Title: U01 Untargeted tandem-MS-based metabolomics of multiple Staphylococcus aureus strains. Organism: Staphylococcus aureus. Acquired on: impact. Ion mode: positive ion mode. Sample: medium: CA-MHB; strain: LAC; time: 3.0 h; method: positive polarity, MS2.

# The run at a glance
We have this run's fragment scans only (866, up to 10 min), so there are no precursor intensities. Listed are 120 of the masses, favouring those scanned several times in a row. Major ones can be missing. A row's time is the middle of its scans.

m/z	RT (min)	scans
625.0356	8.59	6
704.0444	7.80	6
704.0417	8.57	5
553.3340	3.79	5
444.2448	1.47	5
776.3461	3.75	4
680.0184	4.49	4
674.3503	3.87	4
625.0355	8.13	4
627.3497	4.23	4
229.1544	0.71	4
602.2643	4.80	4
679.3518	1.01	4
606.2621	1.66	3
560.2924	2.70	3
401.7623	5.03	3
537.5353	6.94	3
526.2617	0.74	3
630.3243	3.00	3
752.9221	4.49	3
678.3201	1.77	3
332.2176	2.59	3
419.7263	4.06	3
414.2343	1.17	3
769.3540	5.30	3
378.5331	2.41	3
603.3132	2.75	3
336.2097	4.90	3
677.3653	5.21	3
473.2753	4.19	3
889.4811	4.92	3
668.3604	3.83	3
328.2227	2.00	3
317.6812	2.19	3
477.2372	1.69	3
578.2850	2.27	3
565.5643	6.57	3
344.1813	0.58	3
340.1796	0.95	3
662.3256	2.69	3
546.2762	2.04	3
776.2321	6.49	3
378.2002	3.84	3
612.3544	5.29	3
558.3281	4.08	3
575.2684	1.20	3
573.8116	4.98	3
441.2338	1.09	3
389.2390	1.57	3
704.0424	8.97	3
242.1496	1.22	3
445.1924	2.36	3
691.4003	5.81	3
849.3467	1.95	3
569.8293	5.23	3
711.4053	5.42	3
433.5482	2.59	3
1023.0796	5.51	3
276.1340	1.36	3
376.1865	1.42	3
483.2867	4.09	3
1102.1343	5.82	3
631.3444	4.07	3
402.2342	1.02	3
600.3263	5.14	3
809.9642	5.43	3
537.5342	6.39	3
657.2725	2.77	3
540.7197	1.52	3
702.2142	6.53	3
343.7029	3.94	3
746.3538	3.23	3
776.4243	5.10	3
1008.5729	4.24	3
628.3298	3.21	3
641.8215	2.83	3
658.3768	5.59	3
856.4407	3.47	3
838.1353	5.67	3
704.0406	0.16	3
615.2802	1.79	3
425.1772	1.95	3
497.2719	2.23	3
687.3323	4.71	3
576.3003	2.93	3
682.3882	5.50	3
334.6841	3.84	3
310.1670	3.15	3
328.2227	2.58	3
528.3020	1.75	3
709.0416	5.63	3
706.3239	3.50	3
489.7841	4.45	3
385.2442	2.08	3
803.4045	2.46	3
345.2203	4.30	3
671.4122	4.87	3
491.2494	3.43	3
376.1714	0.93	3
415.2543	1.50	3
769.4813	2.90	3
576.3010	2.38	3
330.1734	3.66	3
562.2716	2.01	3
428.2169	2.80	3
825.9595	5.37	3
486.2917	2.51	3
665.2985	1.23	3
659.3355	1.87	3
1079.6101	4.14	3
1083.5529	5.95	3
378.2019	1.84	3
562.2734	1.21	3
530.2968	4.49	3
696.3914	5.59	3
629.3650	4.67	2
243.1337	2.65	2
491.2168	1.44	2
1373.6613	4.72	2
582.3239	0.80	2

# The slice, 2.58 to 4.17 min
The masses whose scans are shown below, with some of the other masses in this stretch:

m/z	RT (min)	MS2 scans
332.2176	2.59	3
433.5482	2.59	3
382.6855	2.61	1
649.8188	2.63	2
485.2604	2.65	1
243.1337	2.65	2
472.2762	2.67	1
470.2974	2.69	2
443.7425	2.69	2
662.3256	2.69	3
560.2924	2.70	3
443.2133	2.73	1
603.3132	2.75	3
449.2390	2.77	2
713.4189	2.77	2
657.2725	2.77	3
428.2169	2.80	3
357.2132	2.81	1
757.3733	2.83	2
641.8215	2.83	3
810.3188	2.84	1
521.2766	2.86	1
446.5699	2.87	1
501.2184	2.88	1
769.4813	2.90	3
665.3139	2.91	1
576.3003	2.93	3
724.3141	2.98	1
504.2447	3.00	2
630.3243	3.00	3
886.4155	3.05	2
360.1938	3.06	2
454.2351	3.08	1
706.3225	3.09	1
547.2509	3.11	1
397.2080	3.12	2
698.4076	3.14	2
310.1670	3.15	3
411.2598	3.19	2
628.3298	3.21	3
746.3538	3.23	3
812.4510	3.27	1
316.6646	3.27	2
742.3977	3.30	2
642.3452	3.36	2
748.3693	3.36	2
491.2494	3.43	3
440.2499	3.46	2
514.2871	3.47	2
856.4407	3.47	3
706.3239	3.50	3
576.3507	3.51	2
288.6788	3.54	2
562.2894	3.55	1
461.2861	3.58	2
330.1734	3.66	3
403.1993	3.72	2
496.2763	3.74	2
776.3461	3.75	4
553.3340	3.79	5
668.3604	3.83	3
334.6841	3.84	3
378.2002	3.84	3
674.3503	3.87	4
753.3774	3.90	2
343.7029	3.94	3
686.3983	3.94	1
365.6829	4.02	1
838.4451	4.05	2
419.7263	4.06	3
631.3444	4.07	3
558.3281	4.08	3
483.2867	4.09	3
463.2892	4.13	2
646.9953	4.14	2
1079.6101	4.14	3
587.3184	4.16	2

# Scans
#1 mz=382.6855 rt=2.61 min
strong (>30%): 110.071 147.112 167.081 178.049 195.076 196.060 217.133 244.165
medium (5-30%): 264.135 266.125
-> No annotation.

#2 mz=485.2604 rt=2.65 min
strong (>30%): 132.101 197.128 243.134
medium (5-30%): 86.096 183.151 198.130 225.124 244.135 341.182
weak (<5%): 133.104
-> Ion formula probably C22H37N4O8+. Confidence 0.90.
Peak formulas, by exact mass:
  86.096 C5H12N+
  132.101 C6H14NO2+
  197.128 C10H17N2O2+
  225.124 C11H17N2O3+
  243.134 C11H19N2O4+

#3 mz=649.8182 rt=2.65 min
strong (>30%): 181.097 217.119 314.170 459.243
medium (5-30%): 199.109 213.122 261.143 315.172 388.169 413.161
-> No confident match or formula.

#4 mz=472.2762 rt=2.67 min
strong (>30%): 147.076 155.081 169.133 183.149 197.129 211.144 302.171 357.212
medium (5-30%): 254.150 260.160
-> Likely formula C21H37N5O7 ([M+H]+, ion C21H38N5O7+). Confidence 0.80. Likely class: Polypeptides.
Peak formulas, by exact mass:
  147.076 C5H11N2O3+
  155.081 C7H11N2O2+
  169.133 C9H17N2O+
  183.149 C10H19N2O+
  197.129 C10H17N2O2+
  211.144 C11H19N2O2+
  357.212 C16H29N4O5+

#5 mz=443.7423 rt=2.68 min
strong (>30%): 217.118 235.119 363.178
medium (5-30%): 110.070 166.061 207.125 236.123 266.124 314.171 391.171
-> No annotation.

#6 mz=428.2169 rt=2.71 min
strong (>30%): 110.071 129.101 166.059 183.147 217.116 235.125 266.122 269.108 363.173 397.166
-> No annotation.

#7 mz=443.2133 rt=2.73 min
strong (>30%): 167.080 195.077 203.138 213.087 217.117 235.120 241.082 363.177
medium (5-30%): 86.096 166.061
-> Ion formula probably C19H31N4O8+. Confidence 0.80.
Peak formulas, by exact mass:
  86.096 C5H12N+
  167.080 C8H11N2O2+
  195.077 C9H11N2O3+
  203.138 C9H19N2O3+
  213.087 C9H13N2O4+
  217.117 C9H17N2O4+
  241.082 C10H13N2O5+

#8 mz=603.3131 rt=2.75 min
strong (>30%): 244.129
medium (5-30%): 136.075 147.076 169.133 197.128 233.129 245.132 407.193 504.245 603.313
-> [M+H]+ of C29H42N6O8; probably CC(C)C(N)C(=O)N1CCCC1C(=O)NC(Cc1ccc(O)cc1)C(=O)N1CCCC1C(=O)NC(CCC(N)=O)C(=O)O or a near isomer. Confidence 0.80.
Peak formulas, by exact mass:
  136.075 C8H10NO+
  147.076 C5H11N2O3+
  169.133 C9H17N2O+
  197.128 C10H17N2O2+
  233.129 C13H17N2O2+
  504.245 C24H34N5O7+ (loss of C5H9NO)
  603.313 C29H43N6O8+ precursor

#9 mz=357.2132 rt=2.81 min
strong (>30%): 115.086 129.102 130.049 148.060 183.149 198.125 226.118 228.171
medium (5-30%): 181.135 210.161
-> Likely formula C16H28N4O5 ([M+H]+, ion C16H29N4O5+). Confidence 0.90.
Possible structures for C16H28N4O5 [M+H]+ (probability):
  Pro-Gln-Ile, CCC(C)C(NC(=O)C(CCC(N)=O)NC(=O)C1CCCN1)C(=O)O, p=16%
  not listed, p=84%
Peak formulas, by exact mass:
  115.086 C5H11N2O+
  129.102 C6H13N2O+
  130.049 C5H8NO3+
  148.060 C5H10NO4+
  183.149 C10H19N2O+
  226.118 C10H16N3O3+

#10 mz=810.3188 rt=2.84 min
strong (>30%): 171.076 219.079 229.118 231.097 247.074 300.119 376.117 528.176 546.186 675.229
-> Ion formula probably C31H52N7O16S+. Confidence 0.66.
Possible structures for C31H51N7O16S [M+H]+ (probability):
  CSCCC(NC(=O)C(N)CC(=O)O)C(=O)NC(CCC(=O)O)C(=O)NC(CO)C(=O)NC(C(=O)NC(CCC(=O)O)C(=O)NC(C(=O)O)C(C)C)C(C)O (in silico), p=12%
  not listed, p=88%
Peak formulas, by exact mass:
  171.076 C7H11N2O3+

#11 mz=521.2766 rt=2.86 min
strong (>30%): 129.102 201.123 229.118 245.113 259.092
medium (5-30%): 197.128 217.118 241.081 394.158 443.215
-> No confident match or formula.

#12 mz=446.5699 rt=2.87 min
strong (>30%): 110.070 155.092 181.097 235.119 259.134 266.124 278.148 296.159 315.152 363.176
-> Unassigned.

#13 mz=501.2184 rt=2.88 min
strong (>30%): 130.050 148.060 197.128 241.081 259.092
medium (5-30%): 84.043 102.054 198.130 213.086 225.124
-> Likely formula C21H32N4O10 ([M+H]+, ion C21H33N4O10+). Confidence 0.89. Likely class: Polypeptides.
Possible structures for C21H32N4O10 [M+H]+ (probability):
  CC(C)CC(NC(=O)C1CCC(=O)N1)C(=O)NC(CCC(=O)O)C(=O)NC(CCC(=O)O)C(=O)O (in silico), p=8%
  CCC(C)C(NC(=O)C1CCC(=O)N1)C(=O)NC(CCC(=O)O)C(=O)NC(CCC(=O)O)C(=O)O (in silico), p=7%
  not listed, p=85%
Peak formulas, by exact mass:
  84.043 C4H6NO+
  102.054 C4H8NO2+
  130.050 C5H8NO3+
  148.060 C5H10NO4+
  197.128 C10H17N2O2+
  213.086 C9H13N2O4+
  225.124 C11H17N2O3+
  241.081 C10H13N2O5+
  259.092 C10H15N2O6+

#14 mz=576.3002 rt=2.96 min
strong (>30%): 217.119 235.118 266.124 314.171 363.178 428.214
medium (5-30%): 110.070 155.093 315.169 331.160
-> No annotation.

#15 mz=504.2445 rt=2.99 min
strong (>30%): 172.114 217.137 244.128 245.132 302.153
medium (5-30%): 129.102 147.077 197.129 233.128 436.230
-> No annotation.

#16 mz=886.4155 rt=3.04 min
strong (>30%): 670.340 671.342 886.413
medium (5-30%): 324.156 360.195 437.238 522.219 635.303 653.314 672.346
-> Likely formula C37H59N9O16 ([M+H]+, ion C37H60N9O16+). Confidence 0.80.

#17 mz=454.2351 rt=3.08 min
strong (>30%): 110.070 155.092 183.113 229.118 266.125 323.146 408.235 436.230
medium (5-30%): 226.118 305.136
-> No confident match or formula.

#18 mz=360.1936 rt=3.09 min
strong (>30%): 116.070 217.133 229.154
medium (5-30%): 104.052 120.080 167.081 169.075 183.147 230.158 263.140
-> Ion formula probably C16H30N3O4S+. Confidence 0.70.
Possible structures for C16H29N3O4S [M+H]+ (probability):
  Met-Pro-Leu, CSCCC(N)C(=O)N1CCCC1C(=O)NC(CC(C)C)C(=O)O, p=5%
  Met-Pro-Ile, CCC(C)C(NC(=O)C1CCCN1C(=O)C(N)CCSC)C(=O)O, p=5%
  not listed, p=90%
Peak formulas, by exact mass:
  104.052 C4H10NS+
  116.070 C5H10NO2+
  120.080 C8H10N+
  167.081 C8H11N2O2+
  169.075 C11H9N2+
  183.147 C10H19N2O+
  217.133 C13H17N2O+
  229.154 C11H21N2O3+

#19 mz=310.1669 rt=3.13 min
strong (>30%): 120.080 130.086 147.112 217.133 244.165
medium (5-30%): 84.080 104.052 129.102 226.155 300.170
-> By mass alone: 120.080 C8H10N+, 84.080 C5H10N+. Commonly read as 120.080 (phenylalanine immonium), though other structures fit.

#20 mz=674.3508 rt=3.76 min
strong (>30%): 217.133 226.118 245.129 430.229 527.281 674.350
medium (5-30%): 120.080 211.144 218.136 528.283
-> [M+H]+ of C32H47N7O9; probably CC(C)C(NC(=O)C(CO)NC(=O)C(CCC(N)=O)NC(=O)C1CCCN1C(=O)C1CCCN1C(=O)C(N)Cc1ccccc1)C(=O)O or a near isomer. Confidence 0.73. Likely class: Polypeptides.
Peak formulas, by exact mass:
  120.080 C8H10N+
  211.144 C11H19N2O2+
  217.133 C13H17N2O+
  226.118 C10H16N3O3+
  674.350 C32H48N7O9+ precursor

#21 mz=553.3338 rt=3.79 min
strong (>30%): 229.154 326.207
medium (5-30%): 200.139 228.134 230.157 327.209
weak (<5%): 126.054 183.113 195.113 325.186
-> Tentatively CCC(C)C(NC(=O)C(N)CC(N)=O)C(=O)N1CCCC1C(=O)N1CCCC1C(=O)NC(CC(C)C)C(=O)O or a related isomer (C26H44N6O7, [M+H]+). Confidence 0.52. Likely class: Polypeptides.
Peak formulas, by exact mass:
  195.113 C10H15N2O2+
  200.139 C9H18N3O2+
  228.134 C10H18N3O3+
  229.154 C11H21N2O3+
  326.207 C16H28N3O4+

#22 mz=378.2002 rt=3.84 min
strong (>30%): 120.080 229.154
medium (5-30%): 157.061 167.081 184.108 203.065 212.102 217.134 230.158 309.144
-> Reads as magnesium adduct ion (MgC18H30N2O5+). Confidence 0.60.

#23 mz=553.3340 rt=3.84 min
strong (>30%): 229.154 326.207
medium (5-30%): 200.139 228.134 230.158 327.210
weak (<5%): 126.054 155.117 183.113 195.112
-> Tentatively CCC(C)C(NC(=O)C(N)CC(N)=O)C(=O)N1CCCC1C(=O)N1CCCC1C(=O)NC(CC(C)C)C(=O)O or a related isomer (C26H44N6O7, [M+H]+). Confidence 0.52. Likely class: Polypeptides.
Peak formulas, by exact mass:
  183.113 C9H15N2O2+
  200.139 C9H18N3O2+
  228.134 C10H18N3O3+
  229.154 C11H21N2O3+
  326.207 C16H28N3O4+

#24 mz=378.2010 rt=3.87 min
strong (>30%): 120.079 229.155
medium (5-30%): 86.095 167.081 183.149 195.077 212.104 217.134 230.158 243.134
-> Reads as magnesium adduct ion (MgC18H30N2O5+). Confidence 0.60.

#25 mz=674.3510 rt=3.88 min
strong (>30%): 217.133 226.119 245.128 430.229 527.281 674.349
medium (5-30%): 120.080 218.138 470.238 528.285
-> [M+H]+ of C32H47N7O9; probably CC(C)C(NC(=O)C(CO)NC(=O)C(CCC(N)=O)NC(=O)C1CCCN1C(=O)C1CCCN1C(=O)C(N)Cc1ccccc1)C(=O)O or a near isomer. Confidence 0.74. Likely class: Polypeptides.
Peak formulas, by exact mass:
  120.080 C8H10N+
  217.133 C13H17N2O+
  245.128 C14H17N2O2+
  674.349 C32H48N7O9+ precursor

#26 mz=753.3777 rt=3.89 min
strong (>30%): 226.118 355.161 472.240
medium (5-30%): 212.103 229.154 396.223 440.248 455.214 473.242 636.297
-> Likely formula C33H52N8O12 ([M+H]+, ion C33H53N8O12+). Confidence 0.80.
Peak formulas, by exact mass:
  212.103 C9H14N3O3+
  226.118 C10H16N3O3+
  229.154 C11H21N2O3+

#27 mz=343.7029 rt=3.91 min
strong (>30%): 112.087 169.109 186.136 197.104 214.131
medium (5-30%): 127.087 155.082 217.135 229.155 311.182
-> By mass alone: 127.087 C6H11N2O+.

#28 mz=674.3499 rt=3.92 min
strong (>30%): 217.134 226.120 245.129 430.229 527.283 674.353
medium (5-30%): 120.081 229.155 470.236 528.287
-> Tentatively CC(C)C(NC(=O)C(CO)NC(=O)C(CCC(N)=O)NC(=O)C1CCCN1C(=O)C1CCCN1C(=O)C(N)Cc1ccccc1)C(=O)O or a related isomer (C32H47N7O9, [M+H]+). Confidence 0.70. Likely class: Polypeptides. This scan alone may not settle the call.
Peak formulas, by exact mass:
  120.081 C8H10N+
  217.134 C13H17N2O+
  226.120 C15H16NO+
  229.155 C11H21N2O3+
  674.353 C32H48N7O9+ precursor

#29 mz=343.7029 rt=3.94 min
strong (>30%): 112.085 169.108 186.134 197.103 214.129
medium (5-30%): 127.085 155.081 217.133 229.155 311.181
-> No confident match or formula.

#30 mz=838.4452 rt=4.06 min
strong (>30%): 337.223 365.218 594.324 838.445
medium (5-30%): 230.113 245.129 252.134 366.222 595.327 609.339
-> Tentatively CCC(C)C(NC(=O)C1CCCN1C(=O)CNC(=O)C1CCCN1C(=O)C(Cc1ccccc1)NC(=O)C1CCCN1)C(=O)N1CCCC1C(=O)NC(CC(N)=O)C(=O)O or a related isomer (C41H59N9O10, [M+H]+). Confidence 0.52. Likely class: Peptidomimetics.

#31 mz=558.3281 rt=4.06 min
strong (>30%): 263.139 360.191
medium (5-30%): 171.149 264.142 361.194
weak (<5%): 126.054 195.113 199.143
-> [M+H]+ of C29H43N5O6; probably CC(C)C(N)C(=O)NC(C(=O)N1CCCC1C(=O)N1CCCC1C(=O)NC(Cc1ccccc1)C(=O)O)C(C)C or a near isomer. Confidence 0.78. Likely class: Polypeptides.
Peak formulas, by exact mass:
  171.149 C9H19N2O+
  195.113 C10H15N2O2+
  263.139 C14H19N2O3+
  360.191 C19H26N3O4+

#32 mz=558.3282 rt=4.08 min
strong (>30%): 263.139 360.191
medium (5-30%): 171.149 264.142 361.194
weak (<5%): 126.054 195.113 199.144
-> [M+H]+ of C29H43N5O6; probably CC(C)C(N)C(=O)NC(C(=O)N1CCCC1C(=O)N1CCCC1C(=O)NC(Cc1ccccc1)C(=O)O)C(C)C or a near isomer. Confidence 0.79. Likely class: Polypeptides.
Peak formulas, by exact mass:
  126.054 C6H8NO2+
  171.149 C9H19N2O+
  195.113 C10H15N2O2+
  199.144 C10H19N2O2+
  263.139 C14H19N2O3+
  360.191 C19H26N3O4+

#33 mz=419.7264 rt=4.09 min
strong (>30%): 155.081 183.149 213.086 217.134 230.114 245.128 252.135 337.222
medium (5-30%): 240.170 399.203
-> Unknown.

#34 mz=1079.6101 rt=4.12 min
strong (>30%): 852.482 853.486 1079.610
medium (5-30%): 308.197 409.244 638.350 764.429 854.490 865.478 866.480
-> Tentatively CCC(C)C(NC(=O)C(N)CC(N)=O)C(=O)N1CCCC1C(=O)N1CCCC1C(=O)NC(CC(C)C)C(=O)NC(C(=O)NC(CCC(N)=O)C(=O)NC(C(=O)N1CCCC1C(=O)NC(C(=O)O)C(C)C)C(C)O)C(C)O or a related isomer (C49H82N12O15, [M+H]+). Confidence 0.51. Likely class: Polypeptides.
Possible structures for C49H82N12O15 [M+H]+ (probability):
  CCC(C)C(NC(=O)C(N)CC(N)=O)C(=O)N1CCCC1C(=O)N1CCCC1C(=O)NC(CC(C)C)C(=O)NC(C(=O)NC(CCC(N)=O)C(=O)NC(C(=O)N1CCCC1C(=O)NC(C(=O)O)C(C)C)C(C)O)C(C)O, p=34%
  CC(C)CC(NC(=O)C1CCCN1C(=O)C1CCCN1C(=O)C(CC(C)C)NC(=O)C(N)CC(N)=O)C(=O)NC(C(=O)NC(CCC(N)=O)C(=O)NC(C(=O)N1CCCC1C(=O)NC(C(=O)O)C(C)C)C(C)O)C(C)O (in silico), p=3%
  not listed, p=63%
Peak formulas, by exact mass:
  308.197 C16H26N3O3+
  1079.610 C49H83N12O15+ precursor

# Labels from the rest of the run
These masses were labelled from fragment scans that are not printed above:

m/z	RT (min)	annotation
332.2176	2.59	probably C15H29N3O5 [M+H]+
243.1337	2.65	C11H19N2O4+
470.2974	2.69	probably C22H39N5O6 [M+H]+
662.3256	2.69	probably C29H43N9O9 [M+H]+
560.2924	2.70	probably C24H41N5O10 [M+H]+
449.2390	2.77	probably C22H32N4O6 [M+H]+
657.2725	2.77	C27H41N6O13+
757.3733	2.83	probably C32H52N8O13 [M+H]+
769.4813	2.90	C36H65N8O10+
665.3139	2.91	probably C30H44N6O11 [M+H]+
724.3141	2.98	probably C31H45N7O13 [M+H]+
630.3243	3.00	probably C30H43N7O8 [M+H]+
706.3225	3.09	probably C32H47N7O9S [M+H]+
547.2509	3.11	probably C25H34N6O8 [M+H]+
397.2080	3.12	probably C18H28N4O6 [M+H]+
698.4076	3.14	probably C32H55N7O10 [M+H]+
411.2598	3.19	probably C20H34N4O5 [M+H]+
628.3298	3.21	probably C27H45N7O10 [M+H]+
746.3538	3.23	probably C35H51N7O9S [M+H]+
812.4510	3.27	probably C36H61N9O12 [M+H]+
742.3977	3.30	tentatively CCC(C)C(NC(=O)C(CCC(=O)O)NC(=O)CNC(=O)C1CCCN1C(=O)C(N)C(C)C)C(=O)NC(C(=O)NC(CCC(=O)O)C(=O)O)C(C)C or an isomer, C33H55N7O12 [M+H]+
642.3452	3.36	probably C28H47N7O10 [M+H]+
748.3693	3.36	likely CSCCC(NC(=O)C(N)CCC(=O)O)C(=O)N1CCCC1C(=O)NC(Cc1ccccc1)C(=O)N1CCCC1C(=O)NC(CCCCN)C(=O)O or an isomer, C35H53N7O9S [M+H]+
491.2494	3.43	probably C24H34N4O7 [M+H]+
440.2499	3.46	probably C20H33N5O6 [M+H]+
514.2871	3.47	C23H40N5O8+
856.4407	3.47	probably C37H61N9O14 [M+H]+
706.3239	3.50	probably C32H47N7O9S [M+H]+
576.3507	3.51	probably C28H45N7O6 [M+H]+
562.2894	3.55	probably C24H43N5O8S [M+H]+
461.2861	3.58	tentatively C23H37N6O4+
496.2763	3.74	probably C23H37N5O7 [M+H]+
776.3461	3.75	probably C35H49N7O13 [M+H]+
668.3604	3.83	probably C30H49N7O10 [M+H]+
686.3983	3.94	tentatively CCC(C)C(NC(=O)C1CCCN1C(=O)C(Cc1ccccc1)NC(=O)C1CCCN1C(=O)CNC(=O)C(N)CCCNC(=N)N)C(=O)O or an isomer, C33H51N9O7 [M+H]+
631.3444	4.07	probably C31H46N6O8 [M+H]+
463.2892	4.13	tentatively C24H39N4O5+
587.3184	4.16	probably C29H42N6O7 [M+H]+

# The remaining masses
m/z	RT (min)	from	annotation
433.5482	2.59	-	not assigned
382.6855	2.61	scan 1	not assigned
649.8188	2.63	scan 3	not assigned
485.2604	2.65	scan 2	tentatively C22H37N4O8+
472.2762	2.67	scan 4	probably C21H37N5O7 [M+H]+
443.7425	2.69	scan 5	not assigned
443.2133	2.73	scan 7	tentatively C19H31N4O8+
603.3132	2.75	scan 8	likely CC(C)C(N)C(=O)N1CCCC1C(=O)NC(Cc1ccc(O)cc1)C(=O)N1CCCC1C(=O)NC(CCC(N)=O)C(=O)O or an isomer, C29H42N6O8 [M+H]+
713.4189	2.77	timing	probably [2M+H]+ of the molecule that gives 357.2132 (C16H28N4O5)
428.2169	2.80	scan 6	not assigned
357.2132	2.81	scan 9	probably C16H28N4O5 [M+H]+
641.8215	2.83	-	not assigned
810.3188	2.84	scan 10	tentatively C31H52N7O16S+
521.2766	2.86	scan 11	not assigned
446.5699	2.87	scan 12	not assigned
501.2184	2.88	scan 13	probably C21H32N4O10 [M+H]+
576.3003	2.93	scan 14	not assigned
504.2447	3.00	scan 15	not assigned
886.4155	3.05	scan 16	probably C37H59N9O16 [M+H]+
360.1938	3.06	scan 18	tentatively C16H30N3O4S+
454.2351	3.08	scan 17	not assigned
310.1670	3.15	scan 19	not assigned
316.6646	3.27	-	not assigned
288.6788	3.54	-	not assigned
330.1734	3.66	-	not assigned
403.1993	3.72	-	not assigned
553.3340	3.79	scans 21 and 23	tentatively CCC(C)C(NC(=O)C(N)CC(N)=O)C(=O)N1CCCC1C(=O)N1CCCC1C(=O)NC(CC(C)C)C(=O)O or an isomer, C26H44N6O7 [M+H]+
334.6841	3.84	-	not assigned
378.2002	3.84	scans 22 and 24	probably a magnesium adduct ion
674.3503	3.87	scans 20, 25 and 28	likely CC(C)C(NC(=O)C(CO)NC(=O)C(CCC(N)=O)NC(=O)C1CCCN1C(=O)C1CCCN1C(=O)C(N)Cc1ccccc1)C(=O)O or an isomer, C32H47N7O9 [M+H]+
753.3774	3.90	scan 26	probably C33H52N8O12 [M+H]+
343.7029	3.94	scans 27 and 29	not assigned
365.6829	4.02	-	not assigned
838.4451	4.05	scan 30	tentatively CCC(C)C(NC(=O)C1CCCN1C(=O)CNC(=O)C1CCCN1C(=O)C(Cc1ccccc1)NC(=O)C1CCCN1)C(=O)N1CCCC1C(=O)NC(CC(N)=O)C(=O)O or an isomer, C41H59N9O10 [M+H]+
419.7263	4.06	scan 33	not assigned
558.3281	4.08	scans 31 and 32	likely CC(C)C(N)C(=O)NC(C(=O)N1CCCC1C(=O)N1CCCC1C(=O)NC(Cc1ccccc1)C(=O)O)C(C)C or an isomer, C29H43N5O6 [M+H]+
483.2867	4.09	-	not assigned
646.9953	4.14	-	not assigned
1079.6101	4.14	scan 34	tentatively CCC(C)C(NC(=O)C(N)CC(N)=O)C(=O)N1CCCC1C(=O)N1CCCC1C(=O)NC(CC(C)C)C(=O)NC(C(=O)NC(CCC(N)=O)C(=O)NC(C(=O)N1CCCC1C(=O)NC(C(=O)O)C(C)C)C(C)O)C(C)O or an isomer, C49H82N12O15 [M+H]+

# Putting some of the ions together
- At 2.81 min, 2 masses probably come from one molecule, C16H28N4O5: 357.2132 [M+H]+ and 713.4189 [2M+H]+.